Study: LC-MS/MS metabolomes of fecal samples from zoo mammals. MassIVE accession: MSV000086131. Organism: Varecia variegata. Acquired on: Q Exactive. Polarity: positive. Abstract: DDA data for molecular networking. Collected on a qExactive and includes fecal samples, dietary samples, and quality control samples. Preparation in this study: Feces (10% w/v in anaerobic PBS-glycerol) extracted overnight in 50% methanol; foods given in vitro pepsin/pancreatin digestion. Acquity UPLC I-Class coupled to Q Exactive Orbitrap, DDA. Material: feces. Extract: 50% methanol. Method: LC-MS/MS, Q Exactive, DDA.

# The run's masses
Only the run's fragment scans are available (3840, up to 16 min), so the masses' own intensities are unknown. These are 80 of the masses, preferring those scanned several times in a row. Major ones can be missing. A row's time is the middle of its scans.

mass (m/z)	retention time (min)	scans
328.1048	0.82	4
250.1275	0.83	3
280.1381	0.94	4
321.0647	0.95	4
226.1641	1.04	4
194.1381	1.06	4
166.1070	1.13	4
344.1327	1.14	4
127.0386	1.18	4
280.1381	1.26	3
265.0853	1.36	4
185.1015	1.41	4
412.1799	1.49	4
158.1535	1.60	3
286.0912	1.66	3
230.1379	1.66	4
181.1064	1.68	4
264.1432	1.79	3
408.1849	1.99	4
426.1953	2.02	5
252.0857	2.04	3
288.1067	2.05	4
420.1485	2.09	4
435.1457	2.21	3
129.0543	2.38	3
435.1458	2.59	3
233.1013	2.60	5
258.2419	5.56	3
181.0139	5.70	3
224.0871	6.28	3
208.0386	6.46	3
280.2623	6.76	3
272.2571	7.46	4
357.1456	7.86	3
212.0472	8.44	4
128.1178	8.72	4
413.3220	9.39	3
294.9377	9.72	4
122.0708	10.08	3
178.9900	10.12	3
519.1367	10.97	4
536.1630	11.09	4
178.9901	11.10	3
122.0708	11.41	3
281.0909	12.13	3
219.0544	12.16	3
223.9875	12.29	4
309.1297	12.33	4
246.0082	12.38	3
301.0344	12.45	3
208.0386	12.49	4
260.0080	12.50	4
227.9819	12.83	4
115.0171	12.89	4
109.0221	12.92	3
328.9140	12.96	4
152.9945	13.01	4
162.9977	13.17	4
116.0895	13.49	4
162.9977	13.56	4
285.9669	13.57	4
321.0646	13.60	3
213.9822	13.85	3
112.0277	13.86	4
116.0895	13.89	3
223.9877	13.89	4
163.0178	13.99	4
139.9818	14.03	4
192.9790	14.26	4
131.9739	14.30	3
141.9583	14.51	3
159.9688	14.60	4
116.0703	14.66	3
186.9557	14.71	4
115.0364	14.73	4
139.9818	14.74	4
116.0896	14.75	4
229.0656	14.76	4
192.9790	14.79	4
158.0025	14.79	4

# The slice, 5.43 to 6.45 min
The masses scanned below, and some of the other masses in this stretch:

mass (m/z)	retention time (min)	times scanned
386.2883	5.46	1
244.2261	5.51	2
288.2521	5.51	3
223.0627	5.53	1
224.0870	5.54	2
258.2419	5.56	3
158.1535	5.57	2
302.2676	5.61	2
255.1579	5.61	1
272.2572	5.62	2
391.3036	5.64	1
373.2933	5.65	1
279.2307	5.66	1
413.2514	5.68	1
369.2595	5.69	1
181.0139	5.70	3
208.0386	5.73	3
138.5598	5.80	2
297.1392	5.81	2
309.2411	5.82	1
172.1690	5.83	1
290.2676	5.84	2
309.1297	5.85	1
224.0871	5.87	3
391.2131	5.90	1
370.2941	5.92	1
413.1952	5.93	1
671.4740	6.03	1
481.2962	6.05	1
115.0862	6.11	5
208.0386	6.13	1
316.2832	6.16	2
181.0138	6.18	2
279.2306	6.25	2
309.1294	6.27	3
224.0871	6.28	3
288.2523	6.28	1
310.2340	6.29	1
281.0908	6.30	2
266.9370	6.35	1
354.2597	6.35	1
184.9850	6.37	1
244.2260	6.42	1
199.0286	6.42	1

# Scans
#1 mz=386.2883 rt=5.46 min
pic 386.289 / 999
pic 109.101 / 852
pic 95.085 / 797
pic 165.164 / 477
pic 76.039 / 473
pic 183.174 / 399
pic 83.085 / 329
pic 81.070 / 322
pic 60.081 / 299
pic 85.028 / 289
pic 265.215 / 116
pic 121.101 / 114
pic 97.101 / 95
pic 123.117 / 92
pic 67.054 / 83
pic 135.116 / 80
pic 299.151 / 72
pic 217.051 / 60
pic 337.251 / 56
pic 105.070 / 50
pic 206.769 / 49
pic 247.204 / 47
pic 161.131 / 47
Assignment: Ion formula C21H40NO5+; adduct and structure open. Confidence 1.00.
Annotated peaks:
60.081 C3H10N+
67.054 C5H7+
76.039 C2H6NO2+
81.070 C6H9+
83.085 C6H11+
85.028 C4H5O2+
95.085 C7H11+
97.101 C7H13+
105.070 C8H9+
109.101 C8H13+
121.101 C9H13+
123.117 C9H15+
135.116 C10H15+
165.164 C12H21+
183.174 C12H23O+
386.289 C21H40NO5+ precursor

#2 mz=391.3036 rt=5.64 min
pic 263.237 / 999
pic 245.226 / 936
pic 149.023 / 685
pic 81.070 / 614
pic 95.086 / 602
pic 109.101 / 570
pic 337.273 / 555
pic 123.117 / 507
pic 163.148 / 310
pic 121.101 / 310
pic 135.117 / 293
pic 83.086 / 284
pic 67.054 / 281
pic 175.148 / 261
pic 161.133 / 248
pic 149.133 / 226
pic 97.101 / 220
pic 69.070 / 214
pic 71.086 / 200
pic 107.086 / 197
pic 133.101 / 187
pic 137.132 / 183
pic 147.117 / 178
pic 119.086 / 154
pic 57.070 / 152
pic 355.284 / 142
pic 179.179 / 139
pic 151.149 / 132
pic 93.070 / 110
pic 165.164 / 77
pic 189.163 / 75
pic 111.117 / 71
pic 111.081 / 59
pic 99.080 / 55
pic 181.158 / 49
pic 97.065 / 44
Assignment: C21H43O6+; most likely C21H42O6 as [M+H]+. No structure assigned. Confidence 0.97. Class: Fatty Acyls.
Annotated peaks:
57.070 C4H9+
67.054 C5H7+
69.070 C5H9+
71.086 C5H11+
81.070 C6H9+
83.086 C6H11+
93.070 C7H9+
95.086 C7H11+
97.065 C6H9O+
97.101 C7H13+
99.080 C6H11O+
107.086 C8H11+
109.101 C8H13+
111.081 C7H11O+
111.117 C8H15+
119.086 C9H11+
121.101 C9H13+
123.117 C9H15+
133.101 C10H13+
135.117 C10H15+
137.132 C10H17+
147.117 C11H15+
149.133 C11H17+
151.149 C11H19+
161.133 C12H17+
163.148 C12H19+
165.164 C12H21+
175.148 C13H19+
179.179 C13H23+
181.158 C12H21O+
189.163 C14H21+
245.226 C18H29+
263.237 C18H31O+
337.273 C21H37O3+ (3 H2O lost)
355.284 C21H39O4+ (2 H2O lost)

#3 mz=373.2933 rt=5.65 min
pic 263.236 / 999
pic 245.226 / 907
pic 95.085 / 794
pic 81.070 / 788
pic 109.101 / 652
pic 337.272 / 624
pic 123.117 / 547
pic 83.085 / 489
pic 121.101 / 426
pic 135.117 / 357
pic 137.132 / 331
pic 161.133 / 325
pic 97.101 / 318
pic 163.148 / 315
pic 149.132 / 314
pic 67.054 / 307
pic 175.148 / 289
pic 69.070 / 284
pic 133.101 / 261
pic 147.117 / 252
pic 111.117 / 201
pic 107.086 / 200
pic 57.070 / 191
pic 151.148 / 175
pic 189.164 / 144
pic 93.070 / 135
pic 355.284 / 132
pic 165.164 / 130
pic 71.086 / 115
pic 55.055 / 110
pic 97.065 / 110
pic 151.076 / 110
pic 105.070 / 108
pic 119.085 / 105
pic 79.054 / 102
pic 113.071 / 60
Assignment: Comes out with scan 2, and the two masses fit one molecule, C21H42O6, as [M+H]+ there and [M+H-H2O]+ here. Without that clue: Tentatively the lipid MG 18:1;O (C21H40O5, [M+H]+). Confidence 0.67.
Annotated peaks:
55.055 C4H7+
57.070 C4H9+
67.054 C5H7+
69.070 C5H9+
71.086 C5H11+
79.054 C6H7+
81.070 C6H9+
83.085 C6H11+
93.070 C7H9+
95.085 C7H11+
97.065 C6H9O+
97.101 C7H13+
105.070 C8H9+
107.086 C8H11+
109.101 C8H13+
111.117 C8H15+
119.085 C9H11+
121.101 C9H13+
123.117 C9H15+
133.101 C10H13+
135.117 C10H15+
137.132 C10H17+
147.117 C11H15+
149.132 C11H17+
151.076 C9H11O2+
151.148 C11H19+
161.133 C12H17+
163.148 C12H19+
165.164 C12H21+
175.148 C13H19+
189.164 C14H21+
245.226 C18H29+
263.236 C18H31O+
355.284 C21H39O4+ (H2O lost)

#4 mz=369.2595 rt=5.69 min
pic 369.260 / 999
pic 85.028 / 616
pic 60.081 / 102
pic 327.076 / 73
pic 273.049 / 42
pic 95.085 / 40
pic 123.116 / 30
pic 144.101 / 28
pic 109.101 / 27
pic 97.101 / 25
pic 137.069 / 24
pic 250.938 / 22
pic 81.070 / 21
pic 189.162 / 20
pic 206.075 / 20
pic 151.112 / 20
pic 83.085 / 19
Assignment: Best ion formula, uncertain: C19H38NaO5+. Confidence 0.54.
Annotated peaks:
85.028 C4H5O2+
95.085 C7H11+
97.101 C7H13+
109.101 C8H13+
123.116 C9H15+
369.260 C19H38NaO5+ precursor

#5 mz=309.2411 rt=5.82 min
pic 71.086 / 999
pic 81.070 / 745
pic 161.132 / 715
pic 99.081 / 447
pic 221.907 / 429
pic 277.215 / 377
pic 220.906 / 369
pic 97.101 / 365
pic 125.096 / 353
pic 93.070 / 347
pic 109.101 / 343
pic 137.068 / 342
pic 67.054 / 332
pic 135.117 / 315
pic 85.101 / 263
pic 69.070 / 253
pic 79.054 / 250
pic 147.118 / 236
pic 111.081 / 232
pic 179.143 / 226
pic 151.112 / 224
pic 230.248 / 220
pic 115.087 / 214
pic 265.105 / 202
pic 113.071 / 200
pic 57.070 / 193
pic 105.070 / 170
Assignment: Ion formula C19H33O3+; adduct and structure open. Confidence 0.99.
Annotated peaks:
57.070 C4H9+
67.054 C5H7+
69.070 C5H9+
71.086 C5H11+
79.054 C6H7+
81.070 C6H9+
85.101 C6H13+
93.070 C7H9+
97.101 C7H13+
99.081 C6H11O+
105.070 C8H9+
109.101 C8H13+
111.081 C7H11O+ (C12H22O2 lost)
125.096 C8H13O+ (C11H20O2 lost)
135.117 C10H15+ (C9H18O3 lost)
147.118 C11H15+ (C8H18O3 lost)
151.112 C10H15O+ (C9H18O2 lost)
161.132 C12H17+ (C7H16O3 lost)
179.143 C12H19O+ (C7H14O2 lost)
277.215 C18H29O2+ (CH4O lost)

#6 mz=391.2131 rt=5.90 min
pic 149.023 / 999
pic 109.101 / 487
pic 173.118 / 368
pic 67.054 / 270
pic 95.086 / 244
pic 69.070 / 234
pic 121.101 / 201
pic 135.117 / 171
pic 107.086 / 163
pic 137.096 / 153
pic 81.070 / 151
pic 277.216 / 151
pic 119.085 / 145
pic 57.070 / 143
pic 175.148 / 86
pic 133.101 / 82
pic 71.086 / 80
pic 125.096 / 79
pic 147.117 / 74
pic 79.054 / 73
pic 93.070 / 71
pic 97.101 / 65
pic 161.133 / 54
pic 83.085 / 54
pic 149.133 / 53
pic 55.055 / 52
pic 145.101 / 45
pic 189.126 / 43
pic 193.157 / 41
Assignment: Tentative formulas, best first: C21H32N2O3P+, score 0.53. Top candidate: [M+H]+ of C21H31N2O3P. If C21H32N2O3P+: assigned product ions: 175.148 C13H19+, 161.133 C12H17+, 149.133 C11H17+, 147.117 C11H15+, 145.101 C11H13+, 135.117 C10H15+, 133.101 C10H13+, 121.101 C9H13+, 119.085 C9H11+, 109.101 C8H13+, 107.086 C8H11+, 97.101 C7H13+, 95.086 C7H11+, 93.070 C7H9+, 83.085 C6H11+, 81.070 C6H9+, 79.054 C6H7+, 71.086 C5H11+, 69.070 C5H9+, 67.054 C5H7+, 57.070 C4H9+, 55.055 C4H7+. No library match.

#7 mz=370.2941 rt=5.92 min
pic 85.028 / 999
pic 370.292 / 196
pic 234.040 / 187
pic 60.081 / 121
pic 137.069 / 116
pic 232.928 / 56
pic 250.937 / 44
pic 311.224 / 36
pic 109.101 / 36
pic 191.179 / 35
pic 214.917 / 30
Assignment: C21H40NO4+; most likely C21H40NO4 as [M]+. No structure assigned. Confidence 0.84. Class: Fatty Acyls.
Annotated peaks:
60.081 C3H10N+
85.028 C4H5O2+
370.292 C21H40NO4+ precursor

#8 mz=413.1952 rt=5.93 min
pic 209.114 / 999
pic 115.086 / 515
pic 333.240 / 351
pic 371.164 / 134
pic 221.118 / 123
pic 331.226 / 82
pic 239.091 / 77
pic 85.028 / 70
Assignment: Precursor loses SO3 to 333.240. Fragments with one fitting formula: 115.086 C5H11N2O+, 85.028 C4H5O2+. Tentative formulas, best first: C17H29N6O4S+, score 0.08. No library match.

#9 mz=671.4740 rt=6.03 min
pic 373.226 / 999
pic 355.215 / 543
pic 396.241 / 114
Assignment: Tentative formulas, best first: C36H68N2O7P+, score 0.12. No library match.

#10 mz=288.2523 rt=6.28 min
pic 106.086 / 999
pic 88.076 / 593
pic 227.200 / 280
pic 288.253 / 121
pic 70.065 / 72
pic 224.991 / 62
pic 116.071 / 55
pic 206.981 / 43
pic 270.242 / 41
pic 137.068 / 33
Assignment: Lauryl diethanolamide, C16H33NO3, [M+H]+, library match (level 2). SMILES CCCCCCCCCCCC(=O)N(CCO)CCO Chain isomers are possible. Belongs to Fatty Acyls.
Annotated peaks:
70.065 C4H8N+
88.076 C4H10NO+
106.086 C4H12NO2+ (C12H22O lost)
227.200 C14H27O2+ (C2H7NO lost)
270.242 C16H32NO2+ (H2O lost)
288.253 C16H34NO3+ precursor

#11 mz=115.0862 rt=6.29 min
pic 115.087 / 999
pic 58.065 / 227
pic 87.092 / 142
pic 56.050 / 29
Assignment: C5H11N2O+; most likely C5H10N2O as [M+H]+. No structure assigned. Confidence 0.90.
Annotated peaks:
56.050 C3H6N+ (C2H5NO lost)
58.065 C3H8N+ (C2H3NO lost)
87.092 C4H11N2+ (CO lost)
115.087 C5H11N2O+ precursor
Structure candidates for C5H10N2O [M+H]+, most likely first:
1,3-Dimethyl-2-imidazolidinone, CN1CCN(C)C1=O (0.34)
1-methylpiperazin-2-one, CN1CCNCC1=O (0.07)
not listed (0.59)

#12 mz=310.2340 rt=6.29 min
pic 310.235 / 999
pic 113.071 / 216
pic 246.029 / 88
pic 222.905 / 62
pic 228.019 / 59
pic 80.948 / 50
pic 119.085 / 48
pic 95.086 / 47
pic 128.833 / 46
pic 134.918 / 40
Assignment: Elutes with scan 10, and the two masses fit one molecule, C16H33NO3, as [M+H]+ there and [M+Na]+ here. The ion is then C16H33NNaO3+.

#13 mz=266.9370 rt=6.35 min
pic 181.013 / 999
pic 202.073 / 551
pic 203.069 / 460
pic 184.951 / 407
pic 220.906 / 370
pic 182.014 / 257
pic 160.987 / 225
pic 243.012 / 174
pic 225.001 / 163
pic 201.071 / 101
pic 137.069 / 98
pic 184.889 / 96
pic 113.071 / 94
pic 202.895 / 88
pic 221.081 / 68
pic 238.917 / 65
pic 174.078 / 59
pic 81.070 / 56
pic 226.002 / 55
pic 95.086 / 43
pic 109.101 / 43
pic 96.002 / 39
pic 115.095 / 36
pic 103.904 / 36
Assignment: Reads as inorganic or metal-containing ion. A better scan would help confirm this. Confidence 0.78.

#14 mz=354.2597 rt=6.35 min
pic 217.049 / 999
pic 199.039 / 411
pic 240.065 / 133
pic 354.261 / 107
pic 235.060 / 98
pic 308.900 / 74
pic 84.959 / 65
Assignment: Best ion formula, uncertain: C18H37NNaO4+. Another ion of the same compound would help confirm this. Much of the strong signal is not assigned to this ion.

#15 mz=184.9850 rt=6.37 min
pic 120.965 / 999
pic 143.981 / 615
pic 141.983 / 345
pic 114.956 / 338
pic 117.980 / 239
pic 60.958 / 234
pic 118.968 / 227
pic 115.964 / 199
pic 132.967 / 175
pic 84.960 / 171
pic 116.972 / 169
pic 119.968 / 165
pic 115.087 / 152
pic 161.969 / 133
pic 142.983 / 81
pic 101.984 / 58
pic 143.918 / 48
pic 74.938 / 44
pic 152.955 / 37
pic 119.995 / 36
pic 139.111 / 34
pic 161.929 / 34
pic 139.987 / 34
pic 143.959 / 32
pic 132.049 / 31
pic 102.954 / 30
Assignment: Reads as inorganic or metal-containing ion. Confidence 0.80.

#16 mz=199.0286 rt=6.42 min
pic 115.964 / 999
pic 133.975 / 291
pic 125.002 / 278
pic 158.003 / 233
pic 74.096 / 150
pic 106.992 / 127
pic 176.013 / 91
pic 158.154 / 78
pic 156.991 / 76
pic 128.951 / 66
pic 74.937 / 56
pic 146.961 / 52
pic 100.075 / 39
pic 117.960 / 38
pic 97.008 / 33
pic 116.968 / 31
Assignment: Formula: undetermined. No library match.

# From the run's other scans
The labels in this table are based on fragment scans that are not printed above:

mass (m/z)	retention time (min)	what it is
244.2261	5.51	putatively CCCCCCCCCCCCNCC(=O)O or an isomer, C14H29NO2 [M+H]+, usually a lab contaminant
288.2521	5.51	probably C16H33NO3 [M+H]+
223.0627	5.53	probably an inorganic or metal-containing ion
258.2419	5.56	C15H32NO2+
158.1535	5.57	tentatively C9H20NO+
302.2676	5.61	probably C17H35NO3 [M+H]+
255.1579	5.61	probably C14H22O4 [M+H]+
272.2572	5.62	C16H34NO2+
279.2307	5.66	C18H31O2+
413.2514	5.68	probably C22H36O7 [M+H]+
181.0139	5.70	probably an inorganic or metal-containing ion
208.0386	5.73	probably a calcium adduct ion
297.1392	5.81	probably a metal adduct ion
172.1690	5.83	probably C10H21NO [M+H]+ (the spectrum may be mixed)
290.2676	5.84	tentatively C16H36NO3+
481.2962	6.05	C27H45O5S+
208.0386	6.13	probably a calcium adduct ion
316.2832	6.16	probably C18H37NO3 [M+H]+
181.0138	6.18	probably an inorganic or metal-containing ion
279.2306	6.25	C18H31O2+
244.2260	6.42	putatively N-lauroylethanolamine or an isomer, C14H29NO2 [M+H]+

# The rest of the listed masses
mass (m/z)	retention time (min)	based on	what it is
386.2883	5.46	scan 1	C21H40NO5+
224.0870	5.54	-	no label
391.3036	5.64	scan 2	probably C21H42O6 [M+H]+
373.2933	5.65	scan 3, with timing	tentatively MG 18:1;O, C21H40O5 [M+H]+, though it may just be [M+H-H2O]+ of the molecule that gives 391.3036 (C21H42O6)
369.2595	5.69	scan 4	tentatively C19H38NaO5+
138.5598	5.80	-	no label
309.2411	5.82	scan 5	C19H33O3+
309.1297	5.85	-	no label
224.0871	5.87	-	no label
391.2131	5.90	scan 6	no label
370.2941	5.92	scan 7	probably C21H40NO4 [M]+
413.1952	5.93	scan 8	no label
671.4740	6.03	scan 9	no label
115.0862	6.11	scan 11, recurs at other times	probably C5H10N2O [M+H]+ (perhaps background, or a peak's tail)
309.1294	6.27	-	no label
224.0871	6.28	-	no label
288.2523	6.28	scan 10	putatively Lauryl diethanolamide or an isomer, C16H33NO3 [M+H]+, usually a lab contaminant
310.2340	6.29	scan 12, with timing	probably [M+Na]+ of the molecule that gives 288.2523 (putatively Lauryl diethanolamide or an isomer), usually a lab contaminant
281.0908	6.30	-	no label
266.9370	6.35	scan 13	probably an inorganic or metal-containing ion
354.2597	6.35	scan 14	tentatively C18H37NNaO4+ (the spectrum may be mixed)
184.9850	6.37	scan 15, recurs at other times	probably an inorganic or metal-containing ion (perhaps background, or a peak's tail)
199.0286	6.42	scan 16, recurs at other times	no label (perhaps background, or a peak's tail)

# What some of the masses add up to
- At 6.28 min, 2 masses probably come from one molecule, putatively Lauryl diethanolamide or an isomer (C16H33NO3), usually a lab contaminant: 288.2523 [M+H]+ and 310.2340 [M+Na]+.